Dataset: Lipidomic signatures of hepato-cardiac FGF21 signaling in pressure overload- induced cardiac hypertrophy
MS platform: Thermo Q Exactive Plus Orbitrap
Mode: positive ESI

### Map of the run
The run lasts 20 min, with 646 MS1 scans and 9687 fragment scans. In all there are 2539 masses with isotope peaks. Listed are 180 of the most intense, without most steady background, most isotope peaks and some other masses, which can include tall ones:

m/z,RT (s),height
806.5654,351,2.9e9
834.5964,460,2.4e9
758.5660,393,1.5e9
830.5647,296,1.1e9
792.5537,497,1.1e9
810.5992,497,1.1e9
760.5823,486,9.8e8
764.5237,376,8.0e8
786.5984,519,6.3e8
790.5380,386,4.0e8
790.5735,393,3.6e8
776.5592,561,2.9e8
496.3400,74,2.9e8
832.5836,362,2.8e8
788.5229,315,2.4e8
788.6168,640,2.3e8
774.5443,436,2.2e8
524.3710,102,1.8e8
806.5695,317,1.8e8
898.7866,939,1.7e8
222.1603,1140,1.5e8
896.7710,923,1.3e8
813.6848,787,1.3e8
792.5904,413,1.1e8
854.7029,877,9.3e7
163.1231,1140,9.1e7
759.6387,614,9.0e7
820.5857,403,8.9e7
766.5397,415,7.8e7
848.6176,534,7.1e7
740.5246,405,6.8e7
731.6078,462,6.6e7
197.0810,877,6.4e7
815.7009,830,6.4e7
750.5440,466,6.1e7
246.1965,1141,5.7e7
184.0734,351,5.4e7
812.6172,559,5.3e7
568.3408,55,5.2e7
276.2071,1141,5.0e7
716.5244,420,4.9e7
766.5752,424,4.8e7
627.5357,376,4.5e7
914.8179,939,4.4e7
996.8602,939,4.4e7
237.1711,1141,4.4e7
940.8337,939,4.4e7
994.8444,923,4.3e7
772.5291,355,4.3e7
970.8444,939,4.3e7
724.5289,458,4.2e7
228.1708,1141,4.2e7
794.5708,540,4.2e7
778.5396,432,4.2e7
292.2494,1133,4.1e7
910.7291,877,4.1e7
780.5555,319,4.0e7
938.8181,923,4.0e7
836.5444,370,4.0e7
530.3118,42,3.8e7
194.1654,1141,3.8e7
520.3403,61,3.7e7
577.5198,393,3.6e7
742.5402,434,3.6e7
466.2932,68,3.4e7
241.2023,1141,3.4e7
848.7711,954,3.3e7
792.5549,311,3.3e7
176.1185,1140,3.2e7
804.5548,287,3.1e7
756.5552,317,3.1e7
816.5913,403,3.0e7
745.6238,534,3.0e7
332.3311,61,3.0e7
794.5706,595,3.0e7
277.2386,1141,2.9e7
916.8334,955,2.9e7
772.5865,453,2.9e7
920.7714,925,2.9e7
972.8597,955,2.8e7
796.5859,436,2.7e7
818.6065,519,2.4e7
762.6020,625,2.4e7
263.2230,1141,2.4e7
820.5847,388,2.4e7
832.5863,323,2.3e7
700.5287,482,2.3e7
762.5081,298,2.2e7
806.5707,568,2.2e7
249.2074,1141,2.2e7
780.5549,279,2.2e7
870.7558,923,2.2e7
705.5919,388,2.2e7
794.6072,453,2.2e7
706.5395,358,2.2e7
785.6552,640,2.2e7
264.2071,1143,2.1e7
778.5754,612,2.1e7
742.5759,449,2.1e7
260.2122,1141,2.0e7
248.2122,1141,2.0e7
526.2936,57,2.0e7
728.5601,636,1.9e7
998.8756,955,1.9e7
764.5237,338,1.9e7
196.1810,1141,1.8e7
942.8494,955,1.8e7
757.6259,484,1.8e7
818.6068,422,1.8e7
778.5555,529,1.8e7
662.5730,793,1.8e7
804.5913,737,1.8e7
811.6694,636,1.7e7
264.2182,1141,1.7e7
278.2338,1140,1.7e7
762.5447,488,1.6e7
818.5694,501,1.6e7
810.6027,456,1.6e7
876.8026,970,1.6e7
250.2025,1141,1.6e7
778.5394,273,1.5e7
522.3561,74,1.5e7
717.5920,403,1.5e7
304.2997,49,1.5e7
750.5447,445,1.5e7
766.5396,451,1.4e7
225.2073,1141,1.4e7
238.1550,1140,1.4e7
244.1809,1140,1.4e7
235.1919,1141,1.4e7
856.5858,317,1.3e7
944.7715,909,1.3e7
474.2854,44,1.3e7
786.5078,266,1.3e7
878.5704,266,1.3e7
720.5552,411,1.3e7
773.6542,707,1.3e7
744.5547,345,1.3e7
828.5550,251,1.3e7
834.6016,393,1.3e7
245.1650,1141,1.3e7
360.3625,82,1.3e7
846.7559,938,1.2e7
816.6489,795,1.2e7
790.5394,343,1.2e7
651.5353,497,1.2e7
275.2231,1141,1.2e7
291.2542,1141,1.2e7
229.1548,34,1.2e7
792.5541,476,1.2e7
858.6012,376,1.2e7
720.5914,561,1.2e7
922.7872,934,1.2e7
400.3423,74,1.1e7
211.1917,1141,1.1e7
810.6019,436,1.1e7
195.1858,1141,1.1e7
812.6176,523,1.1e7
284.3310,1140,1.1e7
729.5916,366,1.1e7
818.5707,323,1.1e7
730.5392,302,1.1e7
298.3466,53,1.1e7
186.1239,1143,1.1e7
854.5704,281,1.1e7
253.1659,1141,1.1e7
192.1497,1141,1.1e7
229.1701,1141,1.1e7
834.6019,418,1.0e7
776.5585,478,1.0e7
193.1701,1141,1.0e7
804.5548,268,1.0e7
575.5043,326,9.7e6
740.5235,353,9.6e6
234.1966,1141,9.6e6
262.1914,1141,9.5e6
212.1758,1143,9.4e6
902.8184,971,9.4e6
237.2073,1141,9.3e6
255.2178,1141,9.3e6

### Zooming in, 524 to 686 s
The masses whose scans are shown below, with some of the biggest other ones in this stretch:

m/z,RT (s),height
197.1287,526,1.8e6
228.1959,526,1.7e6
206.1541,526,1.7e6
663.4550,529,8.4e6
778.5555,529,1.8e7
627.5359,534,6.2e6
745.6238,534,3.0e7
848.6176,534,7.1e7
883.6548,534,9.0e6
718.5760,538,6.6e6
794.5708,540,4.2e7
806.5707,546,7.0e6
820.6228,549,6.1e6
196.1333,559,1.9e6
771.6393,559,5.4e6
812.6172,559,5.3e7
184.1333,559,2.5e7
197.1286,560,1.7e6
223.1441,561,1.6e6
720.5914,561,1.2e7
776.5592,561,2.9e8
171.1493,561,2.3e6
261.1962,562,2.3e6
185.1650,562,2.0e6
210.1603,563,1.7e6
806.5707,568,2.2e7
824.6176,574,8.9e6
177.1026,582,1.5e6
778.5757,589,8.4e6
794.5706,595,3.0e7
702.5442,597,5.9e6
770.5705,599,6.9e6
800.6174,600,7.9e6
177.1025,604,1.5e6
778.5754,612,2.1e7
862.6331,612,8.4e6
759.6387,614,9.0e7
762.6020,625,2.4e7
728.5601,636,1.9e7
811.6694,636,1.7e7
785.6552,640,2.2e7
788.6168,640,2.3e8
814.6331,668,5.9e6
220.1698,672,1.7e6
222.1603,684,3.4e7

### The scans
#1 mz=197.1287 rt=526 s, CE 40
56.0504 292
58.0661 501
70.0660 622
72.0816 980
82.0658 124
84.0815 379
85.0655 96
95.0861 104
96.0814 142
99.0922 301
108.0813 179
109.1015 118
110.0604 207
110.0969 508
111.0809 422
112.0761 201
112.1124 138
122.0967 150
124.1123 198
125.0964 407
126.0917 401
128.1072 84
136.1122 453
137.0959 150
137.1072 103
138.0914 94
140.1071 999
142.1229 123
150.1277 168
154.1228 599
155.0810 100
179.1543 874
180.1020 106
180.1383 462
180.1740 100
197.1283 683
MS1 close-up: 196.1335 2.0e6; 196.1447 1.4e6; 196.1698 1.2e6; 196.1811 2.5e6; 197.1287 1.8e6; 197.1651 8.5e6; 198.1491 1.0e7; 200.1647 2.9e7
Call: C10H17N2O2+; most likely C10H16N2O2 as [M+H]+. No structure assigned. The spectrum may be mixed.
Peak formulas, by exact mass: 56.0504 = C3H6N+ | 58.0661 = C3H8N+ | 70.0660 = C4H8N+ | 72.0816 = C4H10N+ | 82.0658 = C5H8N+ | 84.0815 = C5H10N+ | 85.0655 = C5H9O+ | 95.0861 = C7H11+ | 96.0814 = C6H10N+ | 99.0922 = C5H11N2+ loss of C5H6O2 | 108.0813 = C7H10N+ loss of C3H7NO2 | 109.1015 = C8H13+ loss of C2H4N2O2 | 110.0604 = C6H8NO+ loss of C4H9NO | 110.0969 = C7H12N+ loss of C3H5NO2 | 111.0809 = C7H11O+ loss of C3H6N2O | 112.0761 = C6H10NO+ loss of C4H7NO | 112.1124 = C7H14N+ loss of C3H3NO2 | 124.1123 = C8H14N+ loss of C2H3NO2 | 125.0964 = C8H13O+ loss of C2H4N2O | 126.0917 = C7H12NO+ loss of C3H5NO | 128.1072 = C7H14NO+ loss of C3H3NO | 136.1122 = C9H14N+ loss of CH3NO2 | 137.0959 = C9H13O+ loss of CH4N2O | 137.1072 = C8H13N2+ loss of C2H4O2 | 138.0914 = C8H12NO+ loss of C2H5NO | 140.1071 = C8H14NO+ loss of C2H3NO | 142.1229 = C8H16NO+ loss of C2HNO | 154.1228 = C9H16NO+ loss of HNCO | 180.1020 = C10H14NO2+ loss of NH3 | 197.1283 = C10H17N2O2+ (precursor)

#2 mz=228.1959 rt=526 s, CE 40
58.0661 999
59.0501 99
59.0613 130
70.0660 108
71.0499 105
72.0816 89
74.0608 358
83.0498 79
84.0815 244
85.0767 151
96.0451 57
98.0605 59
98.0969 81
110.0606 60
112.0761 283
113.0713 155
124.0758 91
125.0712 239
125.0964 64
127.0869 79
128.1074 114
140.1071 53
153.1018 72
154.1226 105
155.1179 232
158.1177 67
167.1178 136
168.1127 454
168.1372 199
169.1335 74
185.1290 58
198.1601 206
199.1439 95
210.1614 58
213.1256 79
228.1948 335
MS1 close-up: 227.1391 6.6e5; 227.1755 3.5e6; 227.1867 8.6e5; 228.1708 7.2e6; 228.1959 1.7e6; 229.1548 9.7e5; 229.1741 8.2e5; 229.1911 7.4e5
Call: Ion formula probably C13H26NO2+. The spectrum may be mixed.
Peak formulas, by exact mass: 58.0661 = C3H8N+ | 59.0501 = C3H7O+ | 70.0660 = C4H8N+ | 71.0499 = C4H7O+ | 72.0816 = C4H10N+ | 74.0608 = C3H8NO+ | 83.0498 = C5H7O+ | 84.0815 = C5H10N+ | 96.0451 = C5H6NO+ | 98.0605 = C5H8NO+ | 98.0969 = C6H12N+ | 110.0606 = C6H8NO+ | 112.0761 = C6H10NO+ | 124.0758 = C7H10NO+ | 125.0964 = C8H13O+ | 128.1074 = C7H14NO+ | 140.1071 = C8H14NO+ loss of C5H12O | 154.1226 = C9H16NO+ loss of C4H10O | 158.1177 = C8H16NO2+ loss of C5H10 | 228.1948 = C13H26NO2+ (precursor)

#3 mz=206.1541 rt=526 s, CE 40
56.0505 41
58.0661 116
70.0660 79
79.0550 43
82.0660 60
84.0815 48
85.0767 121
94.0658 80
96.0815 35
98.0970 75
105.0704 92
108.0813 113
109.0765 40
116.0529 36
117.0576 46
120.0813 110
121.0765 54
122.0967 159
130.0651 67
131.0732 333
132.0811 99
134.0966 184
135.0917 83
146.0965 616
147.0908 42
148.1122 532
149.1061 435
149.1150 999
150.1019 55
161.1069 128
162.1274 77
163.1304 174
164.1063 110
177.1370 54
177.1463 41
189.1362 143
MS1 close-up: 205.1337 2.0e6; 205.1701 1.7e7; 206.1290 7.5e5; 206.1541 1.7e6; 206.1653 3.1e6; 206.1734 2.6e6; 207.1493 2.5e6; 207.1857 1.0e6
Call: C13H20NO+; most likely C13H19NO as [M+H]+. No structure assigned. The spectrum may be mixed.
Peak formulas, by exact mass: 56.0505 = C3H6N+ | 58.0661 = C3H8N+ | 70.0660 = C4H8N+ | 79.0550 = C6H7+ | 82.0660 = C5H8N+ | 84.0815 = C5H10N+ | 94.0658 = C6H8N+ | 98.0970 = C6H12N+ | 105.0704 = C8H9+ | 108.0813 = C7H10N+ loss of C6H10O | 131.0732 = C9H9N+• | 132.0811 = C9H10N+ loss of C4H10O | 146.0965 = C10H12N+ loss of C3H8O | 148.1122 = C10H14N+ loss of C3H6O
Ranked candidates for C13H19NO [M+H]+: CC(=O)CC(C)NCCc1ccccc1 0.41 | none of these 0.59

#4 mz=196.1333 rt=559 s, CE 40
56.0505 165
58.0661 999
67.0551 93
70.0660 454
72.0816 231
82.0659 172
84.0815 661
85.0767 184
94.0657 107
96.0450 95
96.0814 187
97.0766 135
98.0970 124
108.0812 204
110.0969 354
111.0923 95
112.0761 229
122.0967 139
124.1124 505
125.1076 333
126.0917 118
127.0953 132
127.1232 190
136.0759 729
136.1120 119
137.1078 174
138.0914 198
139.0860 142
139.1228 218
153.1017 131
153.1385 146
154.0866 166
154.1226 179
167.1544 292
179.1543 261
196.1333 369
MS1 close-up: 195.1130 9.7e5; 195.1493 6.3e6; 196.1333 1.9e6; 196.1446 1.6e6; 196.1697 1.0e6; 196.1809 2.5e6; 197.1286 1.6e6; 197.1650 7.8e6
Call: The ion is C11H18NO2+.
Peak formulas, by exact mass: 56.0505 = C3H6N+ | 58.0661 = C3H8N+ | 67.0551 = C5H7+ | 70.0660 = C4H8N+ | 72.0816 = C4H10N+ | 82.0659 = C5H8N+ | 84.0815 = C5H10N+ | 94.0657 = C6H8N+ | 96.0450 = C5H6NO+ | 96.0814 = C6H10N+ | 98.0970 = C6H12N+ loss of C5H6O2 | 108.0812 = C7H10N+ loss of C4H8O2 | 110.0969 = C7H12N+ loss of C4H6O2 | 112.0761 = C6H10NO+ loss of C5H8O | 124.1124 = C8H14N+ loss of C3H4O2 | 126.0917 = C7H12NO+ loss of C4H6O | 136.0759 = C8H10NO+ loss of C3H8O | 136.1120 = C9H14N+ loss of C2H4O2 | 138.0914 = C8H12NO+ loss of C3H6O | 154.0866 = C8H12NO2+ loss of C3H6 | 154.1226 = C9H16NO+ loss of C2H2O | 196.1333 = C11H18NO2+ (precursor)

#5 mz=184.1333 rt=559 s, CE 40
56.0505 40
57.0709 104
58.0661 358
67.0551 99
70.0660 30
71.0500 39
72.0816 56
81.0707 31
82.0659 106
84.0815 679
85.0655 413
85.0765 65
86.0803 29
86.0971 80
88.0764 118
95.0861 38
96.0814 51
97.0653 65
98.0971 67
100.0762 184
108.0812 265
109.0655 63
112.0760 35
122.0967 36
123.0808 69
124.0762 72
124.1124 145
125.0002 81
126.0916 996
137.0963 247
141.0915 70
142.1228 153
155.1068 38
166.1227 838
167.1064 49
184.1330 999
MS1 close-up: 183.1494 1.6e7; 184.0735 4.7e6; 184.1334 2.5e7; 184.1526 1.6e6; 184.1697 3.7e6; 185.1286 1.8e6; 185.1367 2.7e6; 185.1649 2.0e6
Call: The ion is C10H18NO2+.
Peak formulas, by exact mass: 57.0709 = C4H9+ | 58.0661 = C3H8N+ | 67.0551 = C5H7+ | 72.0816 = C4H10N+ | 82.0659 = C5H8N+ | 84.0815 = C5H10N+ | 85.0655 = C5H9O+ loss of C5H9NO | 86.0971 = C5H12N+ loss of C5H6O2 | 88.0764 = C4H10NO+ loss of C6H8O | 96.0814 = C6H10N+ loss of C4H8O2 | 97.0653 = C6H9O+ loss of C4H9NO | 98.0971 = C6H12N+ loss of C4H6O2 | 100.0762 = C5H10NO+ loss of C5H8O | 108.0812 = C7H10N+ loss of C3H8O2 | 109.0655 = C7H9O+ loss of C3H9NO | 123.0808 = C8H11O+ loss of C2H7NO | 124.0762 = C7H10NO+ loss of C3H8O | 124.1124 = C8H14N+ loss of C2H4O2 | 126.0916 = C7H12NO+ loss of C3H6O | 137.0963 = C9H13O+ loss of CH5NO | 141.0915 = C8H13O2+ loss of C2H5N | 142.1228 = C8H16NO+ loss of C2H2O | 166.1227 = C10H16NO+ loss of H2O | 184.1330 = C10H18NO2+ (precursor)

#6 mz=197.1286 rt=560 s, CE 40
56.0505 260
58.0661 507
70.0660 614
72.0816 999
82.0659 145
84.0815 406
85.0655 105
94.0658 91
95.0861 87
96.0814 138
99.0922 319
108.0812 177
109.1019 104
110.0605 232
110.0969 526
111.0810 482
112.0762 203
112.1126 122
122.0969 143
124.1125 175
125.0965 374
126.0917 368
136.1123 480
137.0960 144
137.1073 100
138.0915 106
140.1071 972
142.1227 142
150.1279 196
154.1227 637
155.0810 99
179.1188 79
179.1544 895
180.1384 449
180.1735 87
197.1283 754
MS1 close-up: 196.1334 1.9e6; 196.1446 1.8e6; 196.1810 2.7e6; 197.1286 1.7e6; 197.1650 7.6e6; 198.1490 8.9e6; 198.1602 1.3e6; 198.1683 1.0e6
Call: The ion is C10H17N2O2+.
Peak formulas, by exact mass: 56.0505 = C3H6N+ | 58.0661 = C3H8N+ | 70.0660 = C4H8N+ | 72.0816 = C4H10N+ | 82.0659 = C5H8N+ | 84.0815 = C5H10N+ | 85.0655 = C5H9O+ | 94.0658 = C6H8N+ | 95.0861 = C7H11+ | 96.0814 = C6H10N+ | 99.0922 = C5H11N2+ loss of C5H6O2 | 108.0812 = C7H10N+ loss of C3H7NO2 | 109.1019 = C8H13+ loss of C2H4N2O2 | 110.0605 = C6H8NO+ loss of C4H9NO | 110.0969 = C7H12N+ loss of C3H5NO2 | 111.0810 = C7H11O+ loss of C3H6N2O | 112.0762 = C6H10NO+ loss of C4H7NO | 112.1126 = C7H14N+ loss of C3H3NO2 | 124.1125 = C8H14N+ loss of C2H3NO2 | 125.0965 = C8H13O+ loss of C2H4N2O | 126.0917 = C7H12NO+ loss of C3H5NO | 136.1123 = C9H14N+ loss of CH3NO2 | 137.0960 = C9H13O+ loss of CH4N2O | 137.1073 = C8H13N2+ loss of C2H4O2 | 138.0915 = C8H12NO+ loss of C2H5NO | 140.1071 = C8H14NO+ loss of C2H3NO | 142.1227 = C8H16NO+ loss of C2HNO | 154.1227 = C9H16NO+ loss of HNCO | 179.1188 = C10H15N2O+ loss of H2O | 197.1283 = C10H17N2O2+ (precursor)

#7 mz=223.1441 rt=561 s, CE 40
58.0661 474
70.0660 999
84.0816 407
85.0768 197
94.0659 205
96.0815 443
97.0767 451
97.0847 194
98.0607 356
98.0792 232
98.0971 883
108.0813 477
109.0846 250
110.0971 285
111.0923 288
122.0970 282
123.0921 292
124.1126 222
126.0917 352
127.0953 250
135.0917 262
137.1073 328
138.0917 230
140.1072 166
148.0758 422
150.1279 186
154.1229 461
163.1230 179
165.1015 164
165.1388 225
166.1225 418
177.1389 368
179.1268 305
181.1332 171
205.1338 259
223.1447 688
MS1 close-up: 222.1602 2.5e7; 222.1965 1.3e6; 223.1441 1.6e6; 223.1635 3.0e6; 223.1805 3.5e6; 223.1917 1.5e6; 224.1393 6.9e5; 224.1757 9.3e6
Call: The ion is C12H19N2O2+. Another ion of the same compound would help confirm this.
Peak formulas, by exact mass: 58.0661 = C3H8N+ | 70.0660 = C4H8N+ | 84.0816 = C5H10N+ | 85.0768 = C4H9N2+ | 94.0659 = C6H8N+ | 96.0815 = C6H10N+ | 97.0767 = C5H9N2+ | 98.0607 = C5H8NO+ | 98.0971 = C6H12N+ | 108.0813 = C7H10N+ | 110.0971 = C7H12N+ | 111.0923 = C6H11N2+ | 123.0921 = C7H11N2+ | 124.1126 = C8H14N+ loss of C4H5NO2 | 126.0917 = C7H12NO+ loss of C5H7NO | 137.1073 = C8H13N2+ loss of C4H6O2 | 138.0917 = C8H12NO+ loss of C4H7NO | 140.1072 = C8H14NO+ loss of C4H5NO | 148.0758 = C9H10NO+ loss of C3H9NO | 150.1279 = C10H16N+ loss of C2H3NO2 | 154.1229 = C9H16NO+ loss of C3H3NO | 163.1230 = C10H15N2+ loss of C2H4O2 | 165.1388 = C10H17N2+ loss of C2H2O2 | 177.1389 = C11H17N2+ loss of CH2O2 | 205.1338 = C12H17N2O+ loss of H2O | 223.1447 = C12H19N2O2+ (precursor)

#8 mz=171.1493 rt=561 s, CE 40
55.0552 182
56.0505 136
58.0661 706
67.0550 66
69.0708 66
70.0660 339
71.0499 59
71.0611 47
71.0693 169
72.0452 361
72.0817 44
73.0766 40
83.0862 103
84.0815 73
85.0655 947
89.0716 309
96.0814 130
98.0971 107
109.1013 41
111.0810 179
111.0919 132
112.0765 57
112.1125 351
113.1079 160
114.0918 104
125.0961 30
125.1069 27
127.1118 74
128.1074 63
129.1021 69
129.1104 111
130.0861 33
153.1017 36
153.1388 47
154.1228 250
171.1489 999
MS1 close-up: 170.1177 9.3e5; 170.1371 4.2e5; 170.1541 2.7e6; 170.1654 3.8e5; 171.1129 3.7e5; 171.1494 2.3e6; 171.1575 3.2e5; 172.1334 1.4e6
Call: C9H19N2O+; most likely C9H18N2O as [M+H]+. No structure assigned.
Peak formulas, by exact mass: 55.0552 = C4H7+ | 56.0505 = C3H6N+ | 58.0661 = C3H8N+ | 67.0550 = C5H7+ | 69.0708 = C5H9+ | 70.0660 = C4H8N+ | 71.0499 = C4H7O+ | 71.0611 = C3H7N2+ | 72.0452 = C3H6NO+ loss of C6H13N | 72.0817 = C4H10N+ loss of C5H9NO | 83.0862 = C6H11+ loss of C3H8N2O | 84.0815 = C5H10N+ loss of C4H9NO | 85.0655 = C5H9O+ loss of C4H10N2 | 89.0716 = C3H9N2O+ loss of C6H10 | 96.0814 = C6H10N+ loss of C3H9NO | 98.0971 = C6H12N+ loss of C3H7NO | 109.1013 = C8H13+ loss of CH6N2O | 111.0810 = C7H11O+ loss of C2H8N2 | 111.0919 = C6H11N2+ loss of C3H8O | 112.0765 = C6H10NO+ loss of C3H9N | 112.1125 = C7H14N+ loss of C2H5NO | 113.1079 = C6H13N2+ loss of C3H6O | 114.0918 = C6H12NO+ loss of C3H7N | 127.1118 = C8H15O+ loss of CH4N2 | 128.1074 = C7H14NO+ loss of C2H5N | 129.1021 = C6H13N2O+ loss of C3H6 | 153.1388 = C9H17N2+ loss of H2O | 154.1228 = C9H16NO+ loss of NH3 | 171.1489 = C9H19N2O+ (precursor)

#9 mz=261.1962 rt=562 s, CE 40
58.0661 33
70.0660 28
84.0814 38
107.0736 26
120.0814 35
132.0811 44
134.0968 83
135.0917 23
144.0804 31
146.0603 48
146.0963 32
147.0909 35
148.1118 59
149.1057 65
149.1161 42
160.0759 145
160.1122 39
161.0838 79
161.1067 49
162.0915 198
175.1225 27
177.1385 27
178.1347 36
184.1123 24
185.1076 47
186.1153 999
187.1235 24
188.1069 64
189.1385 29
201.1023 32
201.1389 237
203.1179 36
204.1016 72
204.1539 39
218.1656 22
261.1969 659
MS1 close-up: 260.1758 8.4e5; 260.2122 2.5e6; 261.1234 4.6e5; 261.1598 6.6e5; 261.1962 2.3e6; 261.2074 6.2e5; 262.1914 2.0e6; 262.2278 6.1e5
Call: The ion is C16H25N2O+. Another ion of the same compound would help confirm this.
Peak formulas, by exact mass: 132.0811 = C9H10N+ | 146.0603 = C9H8NO+ | 160.0759 = C10H10NO+ | 162.0915 = C10H12NO+ loss of C6H13N | 186.1153 = C12H14N2+• | 201.1389 = C13H17N2+ loss of C3H8O | 261.1969 = C16H25N2O+ (precursor)

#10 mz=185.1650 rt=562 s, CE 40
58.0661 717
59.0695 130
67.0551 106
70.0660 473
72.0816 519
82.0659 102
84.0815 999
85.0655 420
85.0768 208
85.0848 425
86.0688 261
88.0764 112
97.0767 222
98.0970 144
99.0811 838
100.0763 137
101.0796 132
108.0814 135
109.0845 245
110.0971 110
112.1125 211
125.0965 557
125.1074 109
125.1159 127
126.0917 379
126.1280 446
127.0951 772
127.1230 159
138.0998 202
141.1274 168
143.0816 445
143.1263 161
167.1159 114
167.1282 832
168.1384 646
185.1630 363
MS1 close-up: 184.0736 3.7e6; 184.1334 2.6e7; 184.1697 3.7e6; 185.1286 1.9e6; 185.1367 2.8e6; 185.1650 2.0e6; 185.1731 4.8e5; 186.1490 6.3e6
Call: The ion is C10H21N2O+.
Peak formulas, by exact mass: 58.0661 = C3H8N+ | 67.0551 = C5H7+ | 70.0660 = C4H8N+ | 72.0816 = C4H10N+ | 82.0659 = C5H8N+ | 84.0815 = C5H10N+ | 85.0655 = C5H9O+ | 85.0768 = C4H9N2+ | 88.0764 = C4H10NO+ loss of C6H11N | 97.0767 = C5H9N2+ loss of C5H12O | 98.0970 = C6H12N+ loss of C4H9NO | 99.0811 = C6H11O+ loss of C4H10N2 | 100.0763 = C5H10NO+ loss of C5H11N | 108.0814 = C7H10N+ | 110.0971 = C7H12N+ loss of C3H9NO | 112.1125 = C7H14N+ loss of C3H7NO | 125.0965 = C8H13O+ loss of C2H8N2 | 125.1074 = C7H13N2+ loss of C3H8O | 126.0917 = C7H12NO+ loss of C3H9N | 126.1280 = C8H16N+ loss of C2H5NO | 127.1230 = C7H15N2+ loss of C3H6O | 141.1274 = C9H17O+ loss of CH4N2 | 168.1384 = C10H18NO+ loss of NH3

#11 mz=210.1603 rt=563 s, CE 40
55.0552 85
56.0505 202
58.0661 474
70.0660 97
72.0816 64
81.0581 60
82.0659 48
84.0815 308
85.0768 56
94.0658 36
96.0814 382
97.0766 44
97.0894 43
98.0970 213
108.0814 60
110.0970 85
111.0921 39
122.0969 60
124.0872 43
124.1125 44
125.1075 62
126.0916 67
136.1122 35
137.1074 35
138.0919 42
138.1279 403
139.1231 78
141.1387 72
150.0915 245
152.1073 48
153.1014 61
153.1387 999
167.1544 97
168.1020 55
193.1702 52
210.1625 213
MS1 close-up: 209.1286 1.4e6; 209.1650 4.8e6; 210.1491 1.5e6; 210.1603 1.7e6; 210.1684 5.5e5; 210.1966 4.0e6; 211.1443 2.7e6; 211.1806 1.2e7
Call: The ion is C11H20N3O+. Another ion of the same compound would help confirm this.
Peak formulas, by exact mass: 55.0552 = C4H7+ | 56.0505 = C3H6N+ | 58.0661 = C3H8N+ | 70.0660 = C4H8N+ | 72.0816 = C4H10N+ | 82.0659 = C5H8N+ | 84.0815 = C5H10N+ | 85.0768 = C4H9N2+ | 96.0814 = C6H10N+ | 97.0766 = C5H9N2+ | 98.0970 = C6H12N+ | 108.0814 = C7H10N+ | 110.0970 = C7H12N+ | 124.0872 = C6H10N3+ loss of C5H10O | 124.1125 = C8H14N+ loss of C3H6N2O | 125.1075 = C7H13N2+ loss of C4H7NO | 126.0916 = C7H12NO+ loss of C4H8N2 | 138.0919 = C8H12NO+ loss of C3H8N2 | 138.1279 = C9H16N+ loss of C2H4N2O | 139.1231 = C8H15N2+ loss of C3H5NO | 141.1387 = C8H17N2+ loss of C3H3NO | 150.0915 = C9H12NO+ loss of C2H8N2 | 152.1073 = C9H14NO+ loss of C2H6N2 | 153.1387 = C9H17N2+ loss of C2H3NO | 167.1544 = C10H19N2+ loss of HNCO | 210.1625 = C11H20N3O+ (precursor)

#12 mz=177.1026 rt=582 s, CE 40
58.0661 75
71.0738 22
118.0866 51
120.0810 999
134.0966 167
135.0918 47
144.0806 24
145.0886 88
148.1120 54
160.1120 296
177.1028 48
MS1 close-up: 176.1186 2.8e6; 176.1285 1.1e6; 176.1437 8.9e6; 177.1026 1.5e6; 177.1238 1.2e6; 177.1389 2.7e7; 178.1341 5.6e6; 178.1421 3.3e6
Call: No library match. No confident formula. Low-mass fragments fit 58.0661 C3H8N+. The spectrum may be mixed.

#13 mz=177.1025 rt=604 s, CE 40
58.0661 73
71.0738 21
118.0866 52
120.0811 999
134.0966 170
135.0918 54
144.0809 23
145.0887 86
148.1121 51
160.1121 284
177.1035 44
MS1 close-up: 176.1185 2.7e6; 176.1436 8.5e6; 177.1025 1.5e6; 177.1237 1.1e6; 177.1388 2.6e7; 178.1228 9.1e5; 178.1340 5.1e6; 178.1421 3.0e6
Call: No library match. No confident formula. Low-mass fragments fit 58.0661 C3H8N+. The spectrum may be mixed.

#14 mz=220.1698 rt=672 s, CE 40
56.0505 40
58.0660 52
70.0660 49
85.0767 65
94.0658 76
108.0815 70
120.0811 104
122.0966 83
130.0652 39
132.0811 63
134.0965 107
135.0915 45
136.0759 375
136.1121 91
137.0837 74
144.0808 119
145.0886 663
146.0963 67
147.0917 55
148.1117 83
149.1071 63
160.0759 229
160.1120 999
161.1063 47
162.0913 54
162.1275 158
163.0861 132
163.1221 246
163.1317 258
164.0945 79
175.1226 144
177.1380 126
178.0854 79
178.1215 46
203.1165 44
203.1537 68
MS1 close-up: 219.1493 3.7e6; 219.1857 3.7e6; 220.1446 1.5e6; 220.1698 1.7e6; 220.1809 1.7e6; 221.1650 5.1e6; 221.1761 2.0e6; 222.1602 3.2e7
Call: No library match. No confident formula. Low-mass fragments fit 132.0811 C9H10N+, 108.0815 C7H10N+, 94.0658 C6H8N+, 58.0660 C3H8N+. The spectrum may be mixed.

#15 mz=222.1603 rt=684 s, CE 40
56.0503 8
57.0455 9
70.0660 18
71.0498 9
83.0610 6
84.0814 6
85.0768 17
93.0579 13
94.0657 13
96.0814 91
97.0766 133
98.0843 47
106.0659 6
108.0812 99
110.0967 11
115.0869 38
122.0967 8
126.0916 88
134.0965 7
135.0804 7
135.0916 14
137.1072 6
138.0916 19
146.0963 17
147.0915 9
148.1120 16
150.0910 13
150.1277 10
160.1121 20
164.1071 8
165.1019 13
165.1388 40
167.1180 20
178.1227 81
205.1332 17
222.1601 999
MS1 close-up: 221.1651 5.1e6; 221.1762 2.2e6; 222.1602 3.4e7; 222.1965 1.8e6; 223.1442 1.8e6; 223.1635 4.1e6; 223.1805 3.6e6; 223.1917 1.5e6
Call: Ion formula probably C12H20N3O+.
Peak formulas, by exact mass: 56.0503 = C3H6N+ | 57.0455 = C2H5N2+ | 70.0660 = C4H8N+ | 71.0498 = C4H7O+ | 83.0610 = C4H7N2+ | 84.0814 = C5H10N+ | 85.0768 = C4H9N2+ | 94.0657 = C6H8N+ | 96.0814 = C6H10N+ | 97.0766 = C5H9N2+ | 106.0659 = C7H8N+ | 108.0812 = C7H10N+ | 110.0967 = C7H12N+ | 115.0869 = C5H11N2O+ | 126.0916 = C7H12NO+ loss of C5H8N2 | 137.1072 = C8H13N2+ loss of C4H7NO | 138.0916 = C8H12NO+ loss of C4H8N2 | 146.0963 = C10H12N+ loss of C2H8N2O | 148.1120 = C10H14N+ loss of C2H6N2O | 150.1277 = C10H16N+ loss of C2H4N2O | 160.1121 = C11H14N+ loss of CH6N2O | 164.1071 = C10H14NO+ loss of C2H6N2 | 165.1388 = C10H17N2+ loss of C2H3NO | 167.1180 = C9H15N2O+ loss of C3H5N | 178.1227 = C11H16NO+ loss of CH4N2 | 222.1601 = C12H20N3O+ (precursor)

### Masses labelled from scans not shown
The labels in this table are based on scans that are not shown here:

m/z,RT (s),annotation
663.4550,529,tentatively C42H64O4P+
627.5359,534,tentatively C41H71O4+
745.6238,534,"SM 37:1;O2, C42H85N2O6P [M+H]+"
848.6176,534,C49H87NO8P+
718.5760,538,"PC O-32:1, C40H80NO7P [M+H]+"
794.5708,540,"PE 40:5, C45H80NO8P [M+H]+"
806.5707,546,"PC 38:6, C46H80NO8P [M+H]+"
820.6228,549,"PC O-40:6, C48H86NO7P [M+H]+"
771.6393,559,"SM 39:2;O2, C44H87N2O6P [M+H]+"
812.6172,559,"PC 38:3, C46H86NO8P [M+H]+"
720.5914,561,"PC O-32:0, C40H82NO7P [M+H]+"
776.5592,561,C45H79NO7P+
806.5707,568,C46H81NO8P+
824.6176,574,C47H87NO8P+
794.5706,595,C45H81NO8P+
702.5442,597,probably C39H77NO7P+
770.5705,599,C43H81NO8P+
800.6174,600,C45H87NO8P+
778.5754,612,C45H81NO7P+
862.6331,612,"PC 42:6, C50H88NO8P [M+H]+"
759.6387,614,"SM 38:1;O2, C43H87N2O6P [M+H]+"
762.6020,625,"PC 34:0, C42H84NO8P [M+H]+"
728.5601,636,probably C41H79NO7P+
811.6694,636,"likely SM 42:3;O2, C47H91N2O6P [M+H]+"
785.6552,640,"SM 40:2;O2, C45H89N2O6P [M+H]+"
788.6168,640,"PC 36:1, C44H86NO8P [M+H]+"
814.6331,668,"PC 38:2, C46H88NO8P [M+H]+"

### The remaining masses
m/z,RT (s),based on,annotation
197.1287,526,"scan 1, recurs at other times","probably C10H16N2O2 [M+H]+ (the spectrum may be mixed) (perhaps background, or a peak's tail)"
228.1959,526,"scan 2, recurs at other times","tentatively C13H26NO2+ (the spectrum may be mixed) (perhaps background, or a peak's tail)"
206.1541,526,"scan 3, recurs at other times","probably C13H19NO [M+H]+ (the spectrum may be mixed) (perhaps background, or a peak's tail)"
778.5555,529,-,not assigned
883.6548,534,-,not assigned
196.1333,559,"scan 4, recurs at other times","C11H18NO2+ (perhaps background, or a peak's tail)"
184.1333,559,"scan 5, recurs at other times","C10H18NO2+ (perhaps background, or a peak's tail)"
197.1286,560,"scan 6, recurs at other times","C10H17N2O2+ (perhaps background, or a peak's tail)"
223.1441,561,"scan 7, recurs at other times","probably C12H19N2O2+ (perhaps background, or a peak's tail)"
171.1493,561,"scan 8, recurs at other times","probably C9H18N2O [M+H]+ (perhaps background, or a peak's tail)"
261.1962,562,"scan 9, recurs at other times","probably C16H25N2O+ (perhaps background, or a peak's tail)"
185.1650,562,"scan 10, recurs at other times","C10H21N2O+ (perhaps background, or a peak's tail)"
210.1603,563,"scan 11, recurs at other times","probably C11H20N3O+ (perhaps background, or a peak's tail)"
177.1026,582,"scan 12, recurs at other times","not assigned (perhaps background, or a peak's tail)"
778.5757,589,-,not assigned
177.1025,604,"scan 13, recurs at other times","not assigned (perhaps background, or a peak's tail)"
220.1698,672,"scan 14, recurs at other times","not assigned (perhaps background, or a peak's tail)"
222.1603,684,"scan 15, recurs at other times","tentatively C12H20N3O+ (perhaps background, or a peak's tail)"